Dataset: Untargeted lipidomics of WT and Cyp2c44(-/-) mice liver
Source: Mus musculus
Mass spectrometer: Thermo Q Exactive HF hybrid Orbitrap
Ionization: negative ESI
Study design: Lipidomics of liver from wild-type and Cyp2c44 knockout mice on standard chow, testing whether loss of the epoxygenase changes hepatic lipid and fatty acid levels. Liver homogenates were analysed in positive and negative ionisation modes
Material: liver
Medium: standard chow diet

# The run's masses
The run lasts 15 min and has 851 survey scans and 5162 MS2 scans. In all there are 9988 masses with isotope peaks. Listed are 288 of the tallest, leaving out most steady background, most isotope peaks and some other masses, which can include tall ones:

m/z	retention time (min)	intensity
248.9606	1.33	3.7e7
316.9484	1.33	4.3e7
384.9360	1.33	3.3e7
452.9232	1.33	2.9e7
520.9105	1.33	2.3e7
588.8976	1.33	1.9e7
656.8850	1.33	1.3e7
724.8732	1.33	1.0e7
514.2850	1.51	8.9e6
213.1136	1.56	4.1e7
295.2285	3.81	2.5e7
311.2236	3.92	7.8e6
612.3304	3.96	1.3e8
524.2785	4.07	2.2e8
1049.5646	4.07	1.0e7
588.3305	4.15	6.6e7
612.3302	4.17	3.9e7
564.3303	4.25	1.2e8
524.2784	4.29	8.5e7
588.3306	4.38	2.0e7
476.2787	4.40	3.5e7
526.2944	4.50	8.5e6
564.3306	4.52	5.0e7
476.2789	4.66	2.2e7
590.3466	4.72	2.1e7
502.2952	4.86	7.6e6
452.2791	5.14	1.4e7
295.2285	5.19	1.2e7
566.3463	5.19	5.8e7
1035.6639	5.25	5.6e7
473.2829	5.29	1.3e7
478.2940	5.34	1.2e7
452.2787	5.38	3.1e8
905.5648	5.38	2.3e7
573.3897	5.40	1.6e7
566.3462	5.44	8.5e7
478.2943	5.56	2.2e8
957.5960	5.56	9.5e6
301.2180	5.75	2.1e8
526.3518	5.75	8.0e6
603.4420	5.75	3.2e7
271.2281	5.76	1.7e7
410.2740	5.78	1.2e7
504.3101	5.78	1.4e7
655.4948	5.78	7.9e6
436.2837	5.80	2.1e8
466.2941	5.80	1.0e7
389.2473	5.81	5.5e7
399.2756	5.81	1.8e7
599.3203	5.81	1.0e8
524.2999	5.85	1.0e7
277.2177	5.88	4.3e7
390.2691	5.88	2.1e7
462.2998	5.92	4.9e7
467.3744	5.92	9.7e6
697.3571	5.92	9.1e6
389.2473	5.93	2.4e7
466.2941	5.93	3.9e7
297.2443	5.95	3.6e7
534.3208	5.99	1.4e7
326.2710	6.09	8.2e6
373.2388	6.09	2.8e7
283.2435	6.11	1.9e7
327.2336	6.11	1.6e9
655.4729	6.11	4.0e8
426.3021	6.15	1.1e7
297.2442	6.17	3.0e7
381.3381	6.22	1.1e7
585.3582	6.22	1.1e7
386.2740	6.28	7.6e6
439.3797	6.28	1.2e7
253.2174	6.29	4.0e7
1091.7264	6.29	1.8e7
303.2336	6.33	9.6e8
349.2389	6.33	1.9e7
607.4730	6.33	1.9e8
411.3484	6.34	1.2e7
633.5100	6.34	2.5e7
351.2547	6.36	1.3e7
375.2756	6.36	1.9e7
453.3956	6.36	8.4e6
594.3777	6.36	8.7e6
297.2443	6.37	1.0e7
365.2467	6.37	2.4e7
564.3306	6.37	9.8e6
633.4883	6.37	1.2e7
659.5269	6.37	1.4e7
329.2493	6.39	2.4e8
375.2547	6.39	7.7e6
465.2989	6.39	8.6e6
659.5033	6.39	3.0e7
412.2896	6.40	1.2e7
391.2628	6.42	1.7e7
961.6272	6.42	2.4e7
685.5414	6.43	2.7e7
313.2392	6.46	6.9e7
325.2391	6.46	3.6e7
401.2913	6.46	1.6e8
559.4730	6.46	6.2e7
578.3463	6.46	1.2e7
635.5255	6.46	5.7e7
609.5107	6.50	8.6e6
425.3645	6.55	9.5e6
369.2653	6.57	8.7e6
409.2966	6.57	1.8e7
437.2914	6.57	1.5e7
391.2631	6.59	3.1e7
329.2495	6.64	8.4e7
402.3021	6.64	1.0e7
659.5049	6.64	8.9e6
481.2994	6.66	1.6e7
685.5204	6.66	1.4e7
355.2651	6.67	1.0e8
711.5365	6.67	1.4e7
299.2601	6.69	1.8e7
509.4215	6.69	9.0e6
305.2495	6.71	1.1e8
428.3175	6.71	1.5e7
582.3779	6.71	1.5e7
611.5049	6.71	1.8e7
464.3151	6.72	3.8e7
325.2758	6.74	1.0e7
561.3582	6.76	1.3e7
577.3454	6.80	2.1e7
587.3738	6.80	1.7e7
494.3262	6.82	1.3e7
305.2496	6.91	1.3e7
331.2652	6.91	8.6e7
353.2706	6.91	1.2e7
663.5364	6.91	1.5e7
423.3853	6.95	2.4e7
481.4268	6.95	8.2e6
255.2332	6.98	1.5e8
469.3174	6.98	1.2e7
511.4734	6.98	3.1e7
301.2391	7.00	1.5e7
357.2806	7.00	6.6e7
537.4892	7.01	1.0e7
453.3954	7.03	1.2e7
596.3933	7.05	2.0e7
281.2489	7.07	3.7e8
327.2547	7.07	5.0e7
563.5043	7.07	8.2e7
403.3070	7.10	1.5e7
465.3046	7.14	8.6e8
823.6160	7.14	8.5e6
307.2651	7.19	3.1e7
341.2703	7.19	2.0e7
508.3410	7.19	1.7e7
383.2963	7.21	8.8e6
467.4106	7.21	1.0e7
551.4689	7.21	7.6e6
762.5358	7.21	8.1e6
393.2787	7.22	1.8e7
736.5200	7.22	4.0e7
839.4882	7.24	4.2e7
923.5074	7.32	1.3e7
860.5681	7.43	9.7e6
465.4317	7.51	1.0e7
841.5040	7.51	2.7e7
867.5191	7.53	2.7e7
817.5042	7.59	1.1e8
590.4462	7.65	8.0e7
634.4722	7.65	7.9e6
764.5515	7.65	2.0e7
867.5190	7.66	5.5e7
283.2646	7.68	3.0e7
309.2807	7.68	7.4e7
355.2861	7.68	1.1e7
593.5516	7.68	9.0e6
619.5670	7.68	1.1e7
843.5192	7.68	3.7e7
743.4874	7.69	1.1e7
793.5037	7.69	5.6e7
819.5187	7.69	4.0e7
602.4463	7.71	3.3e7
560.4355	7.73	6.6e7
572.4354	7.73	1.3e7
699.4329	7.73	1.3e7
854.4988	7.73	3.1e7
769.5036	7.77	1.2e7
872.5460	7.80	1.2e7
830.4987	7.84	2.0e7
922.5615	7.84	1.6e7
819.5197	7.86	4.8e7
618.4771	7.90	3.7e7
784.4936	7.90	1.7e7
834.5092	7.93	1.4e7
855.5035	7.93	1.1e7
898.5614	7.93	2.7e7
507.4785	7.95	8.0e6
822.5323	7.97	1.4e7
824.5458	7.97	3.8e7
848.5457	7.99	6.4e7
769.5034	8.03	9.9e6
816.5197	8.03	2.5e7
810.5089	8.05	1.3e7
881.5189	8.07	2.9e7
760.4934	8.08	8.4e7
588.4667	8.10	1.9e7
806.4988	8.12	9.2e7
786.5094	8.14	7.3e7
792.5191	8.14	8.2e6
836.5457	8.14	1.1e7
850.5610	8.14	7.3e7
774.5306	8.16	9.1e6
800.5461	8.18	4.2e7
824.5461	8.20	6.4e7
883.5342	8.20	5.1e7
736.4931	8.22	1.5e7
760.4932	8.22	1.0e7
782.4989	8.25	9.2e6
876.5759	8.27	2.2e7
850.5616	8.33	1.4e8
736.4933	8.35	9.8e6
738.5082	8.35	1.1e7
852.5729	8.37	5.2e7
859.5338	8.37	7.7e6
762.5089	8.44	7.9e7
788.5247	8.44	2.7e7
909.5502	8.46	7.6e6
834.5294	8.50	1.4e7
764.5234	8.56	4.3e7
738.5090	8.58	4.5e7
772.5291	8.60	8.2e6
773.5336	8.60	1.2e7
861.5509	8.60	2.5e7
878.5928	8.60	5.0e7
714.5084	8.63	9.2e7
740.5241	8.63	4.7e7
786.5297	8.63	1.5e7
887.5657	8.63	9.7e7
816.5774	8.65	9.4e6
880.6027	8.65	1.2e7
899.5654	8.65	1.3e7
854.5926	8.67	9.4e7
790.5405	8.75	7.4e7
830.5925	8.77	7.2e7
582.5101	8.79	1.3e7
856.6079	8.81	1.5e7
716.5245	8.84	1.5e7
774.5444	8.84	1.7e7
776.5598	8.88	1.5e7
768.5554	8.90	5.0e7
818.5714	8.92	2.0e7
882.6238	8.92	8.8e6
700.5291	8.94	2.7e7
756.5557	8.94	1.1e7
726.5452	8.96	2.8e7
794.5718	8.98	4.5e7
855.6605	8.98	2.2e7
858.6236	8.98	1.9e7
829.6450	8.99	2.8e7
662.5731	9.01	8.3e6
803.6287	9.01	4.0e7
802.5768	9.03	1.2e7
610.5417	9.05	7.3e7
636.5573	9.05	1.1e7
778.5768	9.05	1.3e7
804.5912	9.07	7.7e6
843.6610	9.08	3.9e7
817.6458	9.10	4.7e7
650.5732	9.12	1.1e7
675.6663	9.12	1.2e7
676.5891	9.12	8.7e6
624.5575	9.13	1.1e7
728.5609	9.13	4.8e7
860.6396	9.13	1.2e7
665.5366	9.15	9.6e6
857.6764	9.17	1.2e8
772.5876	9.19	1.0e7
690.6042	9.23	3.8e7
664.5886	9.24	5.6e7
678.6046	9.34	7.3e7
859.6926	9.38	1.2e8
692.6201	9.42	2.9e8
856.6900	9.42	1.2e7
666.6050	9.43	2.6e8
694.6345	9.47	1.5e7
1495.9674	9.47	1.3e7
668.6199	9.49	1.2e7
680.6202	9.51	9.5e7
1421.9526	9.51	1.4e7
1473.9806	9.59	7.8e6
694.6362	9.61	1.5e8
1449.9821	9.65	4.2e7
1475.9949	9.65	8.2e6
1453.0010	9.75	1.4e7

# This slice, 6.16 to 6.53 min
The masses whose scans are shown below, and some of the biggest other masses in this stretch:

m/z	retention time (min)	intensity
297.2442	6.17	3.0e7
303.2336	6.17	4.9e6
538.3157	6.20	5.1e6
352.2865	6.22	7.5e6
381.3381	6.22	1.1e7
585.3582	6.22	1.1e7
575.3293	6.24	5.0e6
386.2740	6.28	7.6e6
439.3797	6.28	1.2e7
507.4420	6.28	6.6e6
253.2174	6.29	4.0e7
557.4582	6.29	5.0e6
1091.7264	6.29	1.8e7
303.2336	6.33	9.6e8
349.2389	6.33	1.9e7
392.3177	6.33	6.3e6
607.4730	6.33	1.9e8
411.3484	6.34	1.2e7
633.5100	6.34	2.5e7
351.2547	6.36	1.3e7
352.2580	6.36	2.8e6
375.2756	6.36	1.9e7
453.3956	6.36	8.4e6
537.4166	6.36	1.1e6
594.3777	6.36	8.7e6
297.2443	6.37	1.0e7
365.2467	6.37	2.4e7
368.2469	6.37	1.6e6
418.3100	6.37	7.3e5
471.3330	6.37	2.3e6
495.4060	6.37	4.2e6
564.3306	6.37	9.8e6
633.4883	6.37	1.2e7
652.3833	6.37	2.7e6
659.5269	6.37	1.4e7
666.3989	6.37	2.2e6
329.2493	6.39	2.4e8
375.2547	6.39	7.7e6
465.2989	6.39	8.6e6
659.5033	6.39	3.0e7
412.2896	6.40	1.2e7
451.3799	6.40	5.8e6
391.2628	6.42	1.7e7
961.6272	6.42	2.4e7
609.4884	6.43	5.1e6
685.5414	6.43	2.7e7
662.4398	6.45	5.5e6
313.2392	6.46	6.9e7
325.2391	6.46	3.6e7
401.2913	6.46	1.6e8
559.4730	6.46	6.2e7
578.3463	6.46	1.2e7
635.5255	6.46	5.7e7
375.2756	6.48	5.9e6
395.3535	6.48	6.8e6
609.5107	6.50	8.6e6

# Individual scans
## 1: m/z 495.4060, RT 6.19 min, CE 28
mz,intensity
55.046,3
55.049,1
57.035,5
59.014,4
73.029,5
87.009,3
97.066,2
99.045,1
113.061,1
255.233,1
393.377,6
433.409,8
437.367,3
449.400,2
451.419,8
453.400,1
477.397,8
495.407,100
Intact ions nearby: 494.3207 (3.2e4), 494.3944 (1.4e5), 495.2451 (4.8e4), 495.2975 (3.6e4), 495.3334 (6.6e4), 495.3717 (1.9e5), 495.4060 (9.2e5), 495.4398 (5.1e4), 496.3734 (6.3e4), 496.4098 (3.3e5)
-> The ion is C30H55O5-.

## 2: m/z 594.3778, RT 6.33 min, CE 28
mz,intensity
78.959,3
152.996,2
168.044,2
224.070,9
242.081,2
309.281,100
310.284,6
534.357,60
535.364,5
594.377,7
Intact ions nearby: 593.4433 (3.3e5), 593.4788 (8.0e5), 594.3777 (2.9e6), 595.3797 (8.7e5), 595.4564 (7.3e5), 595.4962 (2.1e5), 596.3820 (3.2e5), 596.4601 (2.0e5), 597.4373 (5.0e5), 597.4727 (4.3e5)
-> Lipid: LPC 20:1 (C28H56NO7P, [M+HCOO]-). Double-bond position and branching are not determined.
Peak formulas, by exact mass: 224.070: C7H15NO5P-; 309.281: C20H37O2-; 534.357: C27H53NO7P- (C2H4O2 lost); 594.377: precursor

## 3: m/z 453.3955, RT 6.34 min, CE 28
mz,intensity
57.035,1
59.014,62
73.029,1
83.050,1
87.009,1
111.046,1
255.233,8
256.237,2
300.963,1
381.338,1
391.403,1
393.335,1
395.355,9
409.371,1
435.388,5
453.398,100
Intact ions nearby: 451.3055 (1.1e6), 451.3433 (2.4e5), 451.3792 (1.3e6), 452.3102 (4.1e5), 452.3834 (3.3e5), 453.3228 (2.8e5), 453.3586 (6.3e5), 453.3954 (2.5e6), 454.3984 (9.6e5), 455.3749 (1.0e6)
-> Likely formula C28H54O4 ([M-H]-, ion C28H53O4-). Confidence 0.85.
Peak formulas, by exact mass: 59.014: C2H3O2-; 255.233: C16H31O2-; 395.355: C25H47O3- (C3H6O lost); 453.398: precursor

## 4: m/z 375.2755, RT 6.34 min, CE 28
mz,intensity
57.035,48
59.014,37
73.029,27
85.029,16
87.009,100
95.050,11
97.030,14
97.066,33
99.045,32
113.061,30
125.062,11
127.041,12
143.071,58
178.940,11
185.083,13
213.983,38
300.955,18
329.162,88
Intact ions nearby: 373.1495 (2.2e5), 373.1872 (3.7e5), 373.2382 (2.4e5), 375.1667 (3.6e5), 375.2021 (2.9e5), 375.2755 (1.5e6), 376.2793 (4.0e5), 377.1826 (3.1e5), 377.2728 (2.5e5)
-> Ion formula probably C20H39O6-. Confidence 0.86.
Peak formulas, by exact mass: 57.035: C3H5O-; 59.014: C2H3O2-; 73.029: C3H5O2-; 85.029: C4H5O2-; 87.009: C3H3O3-; 95.050: C6H7O-; 97.030: C5H5O2-; 97.066: C6H9O-; 99.045: C5H7O2-; 113.061: C6H9O2-; 127.041: C6H7O3-; 143.071: C7H11O3-; 185.083: C9H13O4-

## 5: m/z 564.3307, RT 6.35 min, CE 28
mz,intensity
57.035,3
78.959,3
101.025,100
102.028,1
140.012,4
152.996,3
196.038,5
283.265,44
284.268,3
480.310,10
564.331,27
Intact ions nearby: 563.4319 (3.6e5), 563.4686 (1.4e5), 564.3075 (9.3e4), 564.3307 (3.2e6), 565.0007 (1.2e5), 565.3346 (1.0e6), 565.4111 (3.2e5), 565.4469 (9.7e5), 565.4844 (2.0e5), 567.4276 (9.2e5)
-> The ion is C27H51NO9P-. Confidence 1.00. Class: Glycerophospholipids.
Peak formulas, by exact mass: 101.025: C4H5O3-; 196.038: C5H11NO5P-; 283.265: C18H35O2-; 480.310: C23H47NO7P- (C4H4O2 lost); 564.331: precursor

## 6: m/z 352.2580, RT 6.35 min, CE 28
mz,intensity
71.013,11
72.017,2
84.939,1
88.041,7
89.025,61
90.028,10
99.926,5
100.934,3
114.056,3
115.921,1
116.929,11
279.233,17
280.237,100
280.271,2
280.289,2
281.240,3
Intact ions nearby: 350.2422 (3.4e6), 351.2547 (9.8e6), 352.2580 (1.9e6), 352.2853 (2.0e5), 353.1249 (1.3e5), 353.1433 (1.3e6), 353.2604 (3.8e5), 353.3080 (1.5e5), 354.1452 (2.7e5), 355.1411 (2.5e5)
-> The ion is C21H35O4-. The selected precursor is its M+1 isotope peak.

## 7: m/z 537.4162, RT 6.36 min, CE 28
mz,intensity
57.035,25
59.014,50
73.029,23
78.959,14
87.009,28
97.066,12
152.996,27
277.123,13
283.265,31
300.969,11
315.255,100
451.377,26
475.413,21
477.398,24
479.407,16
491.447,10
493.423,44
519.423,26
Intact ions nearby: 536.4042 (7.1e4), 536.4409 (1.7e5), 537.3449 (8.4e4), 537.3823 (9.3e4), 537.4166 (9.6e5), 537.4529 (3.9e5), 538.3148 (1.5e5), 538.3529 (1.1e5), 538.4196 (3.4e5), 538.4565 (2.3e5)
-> Ion formula probably C32H57O6-. This spectrum alone may not be enough to confirm it. Confidence 0.59.
Peak formulas, by exact mass: 57.035: C3H5O-; 59.014: C2H3O2-; 73.029: C3H5O2-; 87.009: C3H3O3-; 97.066: C6H9O-; 283.265: C18H35O2-; 315.255: C18H35O4-

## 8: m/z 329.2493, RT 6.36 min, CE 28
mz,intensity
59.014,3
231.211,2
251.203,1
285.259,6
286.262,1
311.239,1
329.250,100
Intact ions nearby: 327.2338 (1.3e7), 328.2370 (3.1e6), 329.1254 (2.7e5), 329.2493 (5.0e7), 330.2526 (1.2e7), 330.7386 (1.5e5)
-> The ion is C22H33O2-. Confidence 1.00. Class: Fatty Acyls.
Peak formulas, by exact mass: 59.014: C2H3O2-; 231.211: C17H27- (C5H6O2 lost); 251.203: C16H27O2- (C6H6 lost); 285.259: C21H33- (CO2 lost); 311.239: C22H31O- (H2O lost); 329.250: precursor

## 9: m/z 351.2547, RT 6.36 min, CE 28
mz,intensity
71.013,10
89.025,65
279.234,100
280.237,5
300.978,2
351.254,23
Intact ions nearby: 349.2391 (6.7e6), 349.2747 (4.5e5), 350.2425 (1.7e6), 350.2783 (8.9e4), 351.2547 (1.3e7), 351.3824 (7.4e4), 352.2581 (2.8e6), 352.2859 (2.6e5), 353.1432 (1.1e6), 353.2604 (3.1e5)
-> A weak lead: FA 18:2 ester of lactic acid, C21H36O4, [M-H]-. Confidence 0.54.
Peak formulas, by exact mass: 71.013: C3H3O2-; 89.025: C3H5O3-; 279.234: C18H31O2- (C3H4O2 lost); 351.254: precursor

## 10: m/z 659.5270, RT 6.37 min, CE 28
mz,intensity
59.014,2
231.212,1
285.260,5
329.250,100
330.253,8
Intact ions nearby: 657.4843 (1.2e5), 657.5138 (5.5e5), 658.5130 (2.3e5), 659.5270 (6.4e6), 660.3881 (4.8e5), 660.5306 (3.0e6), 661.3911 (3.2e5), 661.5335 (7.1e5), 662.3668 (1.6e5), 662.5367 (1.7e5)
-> The ion is C41H71O6-. Confidence 0.93. Class: Glycerolipids.
Peak formulas, by exact mass: 285.260: C21H33-; 329.250: C22H33O2-

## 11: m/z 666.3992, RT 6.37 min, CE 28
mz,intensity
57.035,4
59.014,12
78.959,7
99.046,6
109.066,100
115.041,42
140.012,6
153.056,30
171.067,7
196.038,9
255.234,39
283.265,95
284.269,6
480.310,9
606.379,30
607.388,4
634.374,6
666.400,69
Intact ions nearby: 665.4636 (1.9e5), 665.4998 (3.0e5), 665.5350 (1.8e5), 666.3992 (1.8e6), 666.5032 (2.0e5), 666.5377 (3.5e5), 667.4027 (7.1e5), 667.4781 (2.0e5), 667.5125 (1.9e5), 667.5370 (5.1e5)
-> A weak lead: PC 23:1;O, C31H60NO9P, [M+HCOO]-. Confidence 0.52.
Peak formulas, by exact mass: 59.014: C2H3O2-; 78.959: O3P-; 99.046: C5H7O2-; 109.066: C7H9O-; 115.041: C5H7O3-; 140.012: C2H7NO4P-; 153.056: C8H9O3-; 171.067: C8H11O4-; 196.038: C5H11NO5P-; 255.234: C16H31O2-; 283.265: C18H35O2-; 480.310: C23H47NO7P-; 606.379: C30H57NO9P- (C2H4O2 lost); 634.374: C31H57NO10P- (CH4O lost); 666.400: precursor

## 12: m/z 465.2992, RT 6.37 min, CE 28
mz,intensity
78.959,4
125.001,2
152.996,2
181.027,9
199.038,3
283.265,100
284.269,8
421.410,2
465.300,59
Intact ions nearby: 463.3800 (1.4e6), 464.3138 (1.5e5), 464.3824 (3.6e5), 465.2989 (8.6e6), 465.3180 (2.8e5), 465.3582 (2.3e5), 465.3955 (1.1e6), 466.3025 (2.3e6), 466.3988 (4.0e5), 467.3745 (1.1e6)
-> Likely formula C23H47O7P ([M-H]-, ion C23H46O7P-). Confidence 0.86. Class: Glycerophospholipids.
Ranked candidates for C23H47O7P [M-H]-: 17% CCCCCCCCCCCCCCCCCC(=O)OCC(O)COP(=O)(O)OCC (in silico); 83% not listed
Peak formulas, by exact mass: 78.959: O3P-; 181.027: C5H10O5P-; 283.265: C18H35O2-; 465.300: precursor

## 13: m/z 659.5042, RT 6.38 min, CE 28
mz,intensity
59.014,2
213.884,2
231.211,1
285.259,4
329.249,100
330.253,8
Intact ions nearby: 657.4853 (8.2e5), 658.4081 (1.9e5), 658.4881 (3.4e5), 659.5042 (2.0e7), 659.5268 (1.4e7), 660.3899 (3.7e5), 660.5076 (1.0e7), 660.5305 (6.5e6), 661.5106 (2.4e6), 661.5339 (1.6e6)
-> Ion formula probably C44H67O4-. Confidence 0.84.
Peak formulas, by exact mass: 285.259: C21H33-; 329.249: C22H33O2-

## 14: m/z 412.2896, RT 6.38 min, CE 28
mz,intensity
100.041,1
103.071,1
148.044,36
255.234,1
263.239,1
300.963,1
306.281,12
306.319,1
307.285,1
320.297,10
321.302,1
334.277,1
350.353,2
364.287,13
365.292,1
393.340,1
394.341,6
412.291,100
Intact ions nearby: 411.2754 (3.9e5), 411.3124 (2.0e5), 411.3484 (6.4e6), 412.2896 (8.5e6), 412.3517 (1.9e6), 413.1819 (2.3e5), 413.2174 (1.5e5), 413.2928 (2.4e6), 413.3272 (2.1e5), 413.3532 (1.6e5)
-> A weak lead: FA 18:1 amide of methionine, C23H43NO3S, [M-H]-. Confidence 0.60.
Peak formulas, by exact mass: 148.044: C5H10NO2S-; 306.281: C20H36NO-; 320.297: C21H38NO- (C2H4O2S lost); 364.287: C22H38NO3- (CH4S lost); 412.291: precursor

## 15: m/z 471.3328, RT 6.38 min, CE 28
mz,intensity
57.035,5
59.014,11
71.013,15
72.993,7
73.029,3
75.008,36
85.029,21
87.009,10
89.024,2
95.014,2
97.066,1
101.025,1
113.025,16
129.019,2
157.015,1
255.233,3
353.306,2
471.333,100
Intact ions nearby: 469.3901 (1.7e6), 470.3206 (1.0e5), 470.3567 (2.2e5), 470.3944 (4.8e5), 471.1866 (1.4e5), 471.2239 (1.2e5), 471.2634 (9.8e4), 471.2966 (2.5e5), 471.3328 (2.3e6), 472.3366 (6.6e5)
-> Ion formula probably C26H47O7-. Confidence 0.90.
Peak formulas, by exact mass: 57.035: C3H5O-; 59.014: C2H3O2-; 71.013: C3H3O2-; 72.993: C2HO3-; 73.029: C3H5O2-; 75.008: C2H3O3-; 85.029: C4H5O2-; 87.009: C3H3O3-; 89.024: C3H5O3-; 95.014: C5H3O2-; 113.025: C5H5O3-; 129.019: C5H5O4-; 255.233: C16H31O2-; 353.306: C22H41O3-; 471.333: precursor

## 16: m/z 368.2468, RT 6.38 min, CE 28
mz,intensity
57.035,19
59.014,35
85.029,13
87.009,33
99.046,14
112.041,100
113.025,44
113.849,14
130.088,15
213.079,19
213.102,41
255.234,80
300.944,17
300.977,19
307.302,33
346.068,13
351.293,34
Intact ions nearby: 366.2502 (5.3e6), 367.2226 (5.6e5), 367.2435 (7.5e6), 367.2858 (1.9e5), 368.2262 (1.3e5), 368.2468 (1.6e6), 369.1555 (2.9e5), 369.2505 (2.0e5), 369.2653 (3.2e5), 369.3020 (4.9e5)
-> Fragments with one fitting formula: 130.088 C6H12NO2-, 113.025 C5H5O3-, 112.041 C5H6NO2-, 99.046 C5H7O2-, 87.009 C3H3O3-, 85.029 C4H5O2-, 59.014 C2H3O2-, 57.035 C3H5O-. Often a marker: 113.025 (hexuronic acid or hexose fragment); isomers are possible.

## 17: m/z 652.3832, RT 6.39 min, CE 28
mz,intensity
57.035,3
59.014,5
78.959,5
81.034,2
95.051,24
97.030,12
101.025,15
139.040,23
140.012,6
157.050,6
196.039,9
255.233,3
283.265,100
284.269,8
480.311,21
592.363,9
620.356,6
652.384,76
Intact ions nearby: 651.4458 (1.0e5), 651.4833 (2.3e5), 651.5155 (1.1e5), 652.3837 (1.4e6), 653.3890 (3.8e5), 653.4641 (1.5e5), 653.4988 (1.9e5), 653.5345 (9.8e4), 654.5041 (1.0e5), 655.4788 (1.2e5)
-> A weak lead: PC 22:1;O, C30H58NO9P, [M+HCOO]-. A better scan would help confirm this. Confidence 0.59.
Peak formulas, by exact mass: 59.014: C2H3O2-; 78.959: O3P-; 95.051: C6H7O-; 97.030: C5H5O2-; 101.025: C4H5O3-; 139.040: C7H7O3-; 140.012: C2H7NO4P-; 157.050: C7H9O4-; 196.039: C5H11NO5P-; 283.265: C18H35O2-; 480.311: C23H47NO7P-; 592.363: C29H55NO9P- (C2H4O2 lost); 620.356: C30H55NO10P- (CH4O lost); 652.384: precursor

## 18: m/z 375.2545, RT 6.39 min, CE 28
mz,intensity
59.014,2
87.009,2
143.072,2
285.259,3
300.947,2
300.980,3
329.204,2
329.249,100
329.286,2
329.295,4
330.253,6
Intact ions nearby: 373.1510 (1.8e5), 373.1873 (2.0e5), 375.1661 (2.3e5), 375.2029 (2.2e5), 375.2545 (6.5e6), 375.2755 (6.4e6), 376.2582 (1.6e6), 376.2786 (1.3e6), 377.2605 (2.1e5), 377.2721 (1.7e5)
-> The ion is C23H35O4-. Confidence 1.00. Class: Fatty Acyls.
Peak formulas, by exact mass: 329.249: C22H33O2- (CH2O2 lost)

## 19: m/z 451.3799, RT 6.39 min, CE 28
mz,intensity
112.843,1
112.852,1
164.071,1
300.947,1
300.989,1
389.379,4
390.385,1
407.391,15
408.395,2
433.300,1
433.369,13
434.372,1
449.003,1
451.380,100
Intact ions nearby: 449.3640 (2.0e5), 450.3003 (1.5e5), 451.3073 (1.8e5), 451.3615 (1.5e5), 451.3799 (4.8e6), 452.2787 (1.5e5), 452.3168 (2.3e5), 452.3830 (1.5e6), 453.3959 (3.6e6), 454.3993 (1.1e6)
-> A weak lead: FA 28:2;O2, C28H52O4, [M-H]-. Confidence 0.58.
Peak formulas, by exact mass: 389.379: C27H49O- (CH2O3 lost); 407.391: C27H51O2- (CO2 lost); 433.369: C28H49O3- (H2O lost); 451.380: precursor

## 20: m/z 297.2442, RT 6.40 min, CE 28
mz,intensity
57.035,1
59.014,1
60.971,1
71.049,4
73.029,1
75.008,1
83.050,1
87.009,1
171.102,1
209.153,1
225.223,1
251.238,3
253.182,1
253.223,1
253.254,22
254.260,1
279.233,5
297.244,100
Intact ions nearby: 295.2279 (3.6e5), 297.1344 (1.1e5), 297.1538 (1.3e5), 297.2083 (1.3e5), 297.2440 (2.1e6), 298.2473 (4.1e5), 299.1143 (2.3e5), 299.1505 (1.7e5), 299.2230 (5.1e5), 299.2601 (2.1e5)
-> The ion is C18H33O3-. Confidence 1.00. Class: Fatty Acyls.
Peak formulas, by exact mass: 59.014: C2H3O2-; 71.049: C4H7O-; 83.050: C5H7O-; 87.009: C3H3O3-; 251.238: C17H31O- (CH2O2 lost); 253.254: C17H33O- (CO2 lost); 279.233: C18H31O2- (H2O lost); 297.244: precursor

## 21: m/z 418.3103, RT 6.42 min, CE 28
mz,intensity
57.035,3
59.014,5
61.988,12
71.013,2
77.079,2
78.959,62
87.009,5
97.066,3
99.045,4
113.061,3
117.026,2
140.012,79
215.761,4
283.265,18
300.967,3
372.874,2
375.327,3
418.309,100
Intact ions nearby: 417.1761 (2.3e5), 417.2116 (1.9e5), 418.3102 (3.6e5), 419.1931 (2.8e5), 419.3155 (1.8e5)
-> Fragments with one fitting formula: 87.009 C3H3O3-, 59.014 C2H3O2-. Ranked ion formulas (unconfirmed): C22H45NO4P-, score 0.28.

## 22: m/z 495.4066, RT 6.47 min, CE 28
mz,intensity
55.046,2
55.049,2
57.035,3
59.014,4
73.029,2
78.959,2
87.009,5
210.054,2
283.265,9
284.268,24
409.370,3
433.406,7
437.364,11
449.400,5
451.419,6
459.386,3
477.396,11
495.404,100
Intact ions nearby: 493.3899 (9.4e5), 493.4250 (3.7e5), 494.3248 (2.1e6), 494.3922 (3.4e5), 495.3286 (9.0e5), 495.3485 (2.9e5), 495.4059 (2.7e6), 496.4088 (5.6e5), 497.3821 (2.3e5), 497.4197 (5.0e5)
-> The ion is C30H55O5-. Confidence 0.98.
Peak formulas, by exact mass: 57.035: C3H5O-; 59.014: C2H3O2-; 73.029: C3H5O2-; 87.009: C3H3O3-; 283.265: C18H35O2-; 409.370: C26H49O3- (C4H6O2 lost); 433.406: C29H53O2- (CH2O3 lost); 437.364: C27H49O4- (C3H6O lost); 449.400: C29H53O3- (CH2O2 lost); 459.386: C30H51O3- (2 H2O lost); 477.396: C30H53O4- (H2O lost); 495.404: precursor

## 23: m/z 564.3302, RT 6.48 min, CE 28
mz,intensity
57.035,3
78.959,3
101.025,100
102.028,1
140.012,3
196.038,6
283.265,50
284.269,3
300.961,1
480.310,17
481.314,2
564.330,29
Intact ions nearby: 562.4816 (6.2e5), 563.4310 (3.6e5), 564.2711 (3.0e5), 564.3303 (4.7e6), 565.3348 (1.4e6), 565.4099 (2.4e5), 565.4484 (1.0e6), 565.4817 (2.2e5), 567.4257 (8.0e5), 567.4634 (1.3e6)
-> A weak lead: PE 22:1;O, C27H52NO9P, [M-H]-. Confidence 0.83.
Peak formulas, by exact mass: 101.025: C4H5O3-; 196.038: C5H11NO5P-; 283.265: C18H35O2-; 480.310: C23H47NO7P- (C4H4O2 lost); 564.330: precursor

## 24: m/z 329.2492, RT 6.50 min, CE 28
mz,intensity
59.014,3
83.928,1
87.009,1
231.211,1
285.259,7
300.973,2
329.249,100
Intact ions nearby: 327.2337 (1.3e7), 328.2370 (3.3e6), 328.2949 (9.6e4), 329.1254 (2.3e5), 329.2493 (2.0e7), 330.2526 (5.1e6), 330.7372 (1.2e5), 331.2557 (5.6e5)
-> Likely formula C22H34O2 ([M-H]-, ion C22H33O2-). Confidence 0.95. Class: Fatty Acyls.
Peak formulas, by exact mass: 59.014: C2H3O2-; 285.259: C21H33- (CO2 lost); 329.249: precursor

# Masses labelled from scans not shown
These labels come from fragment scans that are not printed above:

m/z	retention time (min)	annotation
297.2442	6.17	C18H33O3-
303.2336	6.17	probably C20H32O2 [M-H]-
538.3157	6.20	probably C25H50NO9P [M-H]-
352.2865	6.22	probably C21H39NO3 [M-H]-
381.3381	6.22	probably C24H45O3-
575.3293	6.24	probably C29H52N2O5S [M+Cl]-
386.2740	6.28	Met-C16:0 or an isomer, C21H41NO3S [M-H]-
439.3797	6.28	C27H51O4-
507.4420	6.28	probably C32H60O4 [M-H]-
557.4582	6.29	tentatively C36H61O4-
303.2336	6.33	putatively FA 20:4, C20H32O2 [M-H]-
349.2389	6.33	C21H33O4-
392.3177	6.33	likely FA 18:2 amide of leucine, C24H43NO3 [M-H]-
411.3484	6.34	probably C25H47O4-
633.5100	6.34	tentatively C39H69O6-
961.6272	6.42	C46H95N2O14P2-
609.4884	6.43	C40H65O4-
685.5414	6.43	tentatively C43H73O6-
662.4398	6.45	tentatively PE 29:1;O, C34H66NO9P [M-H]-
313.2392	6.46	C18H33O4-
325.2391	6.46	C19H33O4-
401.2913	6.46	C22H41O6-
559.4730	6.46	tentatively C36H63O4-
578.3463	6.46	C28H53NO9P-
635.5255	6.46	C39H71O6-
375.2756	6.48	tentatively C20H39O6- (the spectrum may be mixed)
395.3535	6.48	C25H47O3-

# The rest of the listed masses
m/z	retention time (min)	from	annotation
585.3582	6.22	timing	probably [M+HCOO]- of the molecule that gives 575.3293 (C29H52N2O5S)
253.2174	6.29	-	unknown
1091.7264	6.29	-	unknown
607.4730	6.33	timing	probably [2M-H]- of the molecule that gives 303.2336 (putatively FA 20:4)
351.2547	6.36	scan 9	tentatively FA 18:2 ester of lactic acid, C21H36O4 [M-H]-
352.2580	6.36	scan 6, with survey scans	probably an isotope peak of 351.2547
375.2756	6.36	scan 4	tentatively C20H39O6-
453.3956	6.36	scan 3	probably C28H54O4 [M-H]-
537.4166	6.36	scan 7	tentatively C32H57O6-
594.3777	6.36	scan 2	LPC 20:1, C28H56NO7P [M+HCOO]-
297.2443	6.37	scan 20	C18H33O3-
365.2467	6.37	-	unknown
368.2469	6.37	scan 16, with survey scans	probably an isotope peak of 365.2467
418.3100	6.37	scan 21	unknown
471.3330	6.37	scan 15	tentatively C26H47O7-
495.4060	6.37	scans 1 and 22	probably C30H55O5-
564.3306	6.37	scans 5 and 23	tentatively PE 22:1;O, C27H52NO9P [M-H]-
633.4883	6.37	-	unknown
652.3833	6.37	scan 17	tentatively PC 22:1;O, C30H58NO9P [M+HCOO]-
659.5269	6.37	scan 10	C41H71O6-
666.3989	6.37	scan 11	tentatively PC 23:1;O, C31H60NO9P [M+HCOO]-
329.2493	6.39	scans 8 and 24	probably C22H34O2 [M-H]-
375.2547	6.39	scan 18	C23H35O4-
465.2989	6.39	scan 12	probably C23H47O7P [M-H]-
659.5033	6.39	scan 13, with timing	probably [2M-H]- of the molecule that gives 329.2493 (C22H34O2)
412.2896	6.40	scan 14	tentatively FA 18:1 amide of methionine, C23H43NO3S [M-H]-
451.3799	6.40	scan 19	tentatively FA 28:2;O2, C28H52O4 [M-H]-
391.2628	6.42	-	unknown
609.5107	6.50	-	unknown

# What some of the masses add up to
- At 6.24 min, 2 masses probably come from one molecule, C29H52N2O5S: 575.3293 [M+Cl]- and 585.3582 [M+HCOO]-.
- At 6.33 min, 2 masses probably come from one molecule, putatively FA 20:4 (C20H32O2): 303.2336 [M-H]- and 607.4730 [2M-H]-.
- At 6.39 min, 2 masses probably come from one molecule, C22H34O2: 329.2493 [M-H]- and 659.5033 [2M-H]-.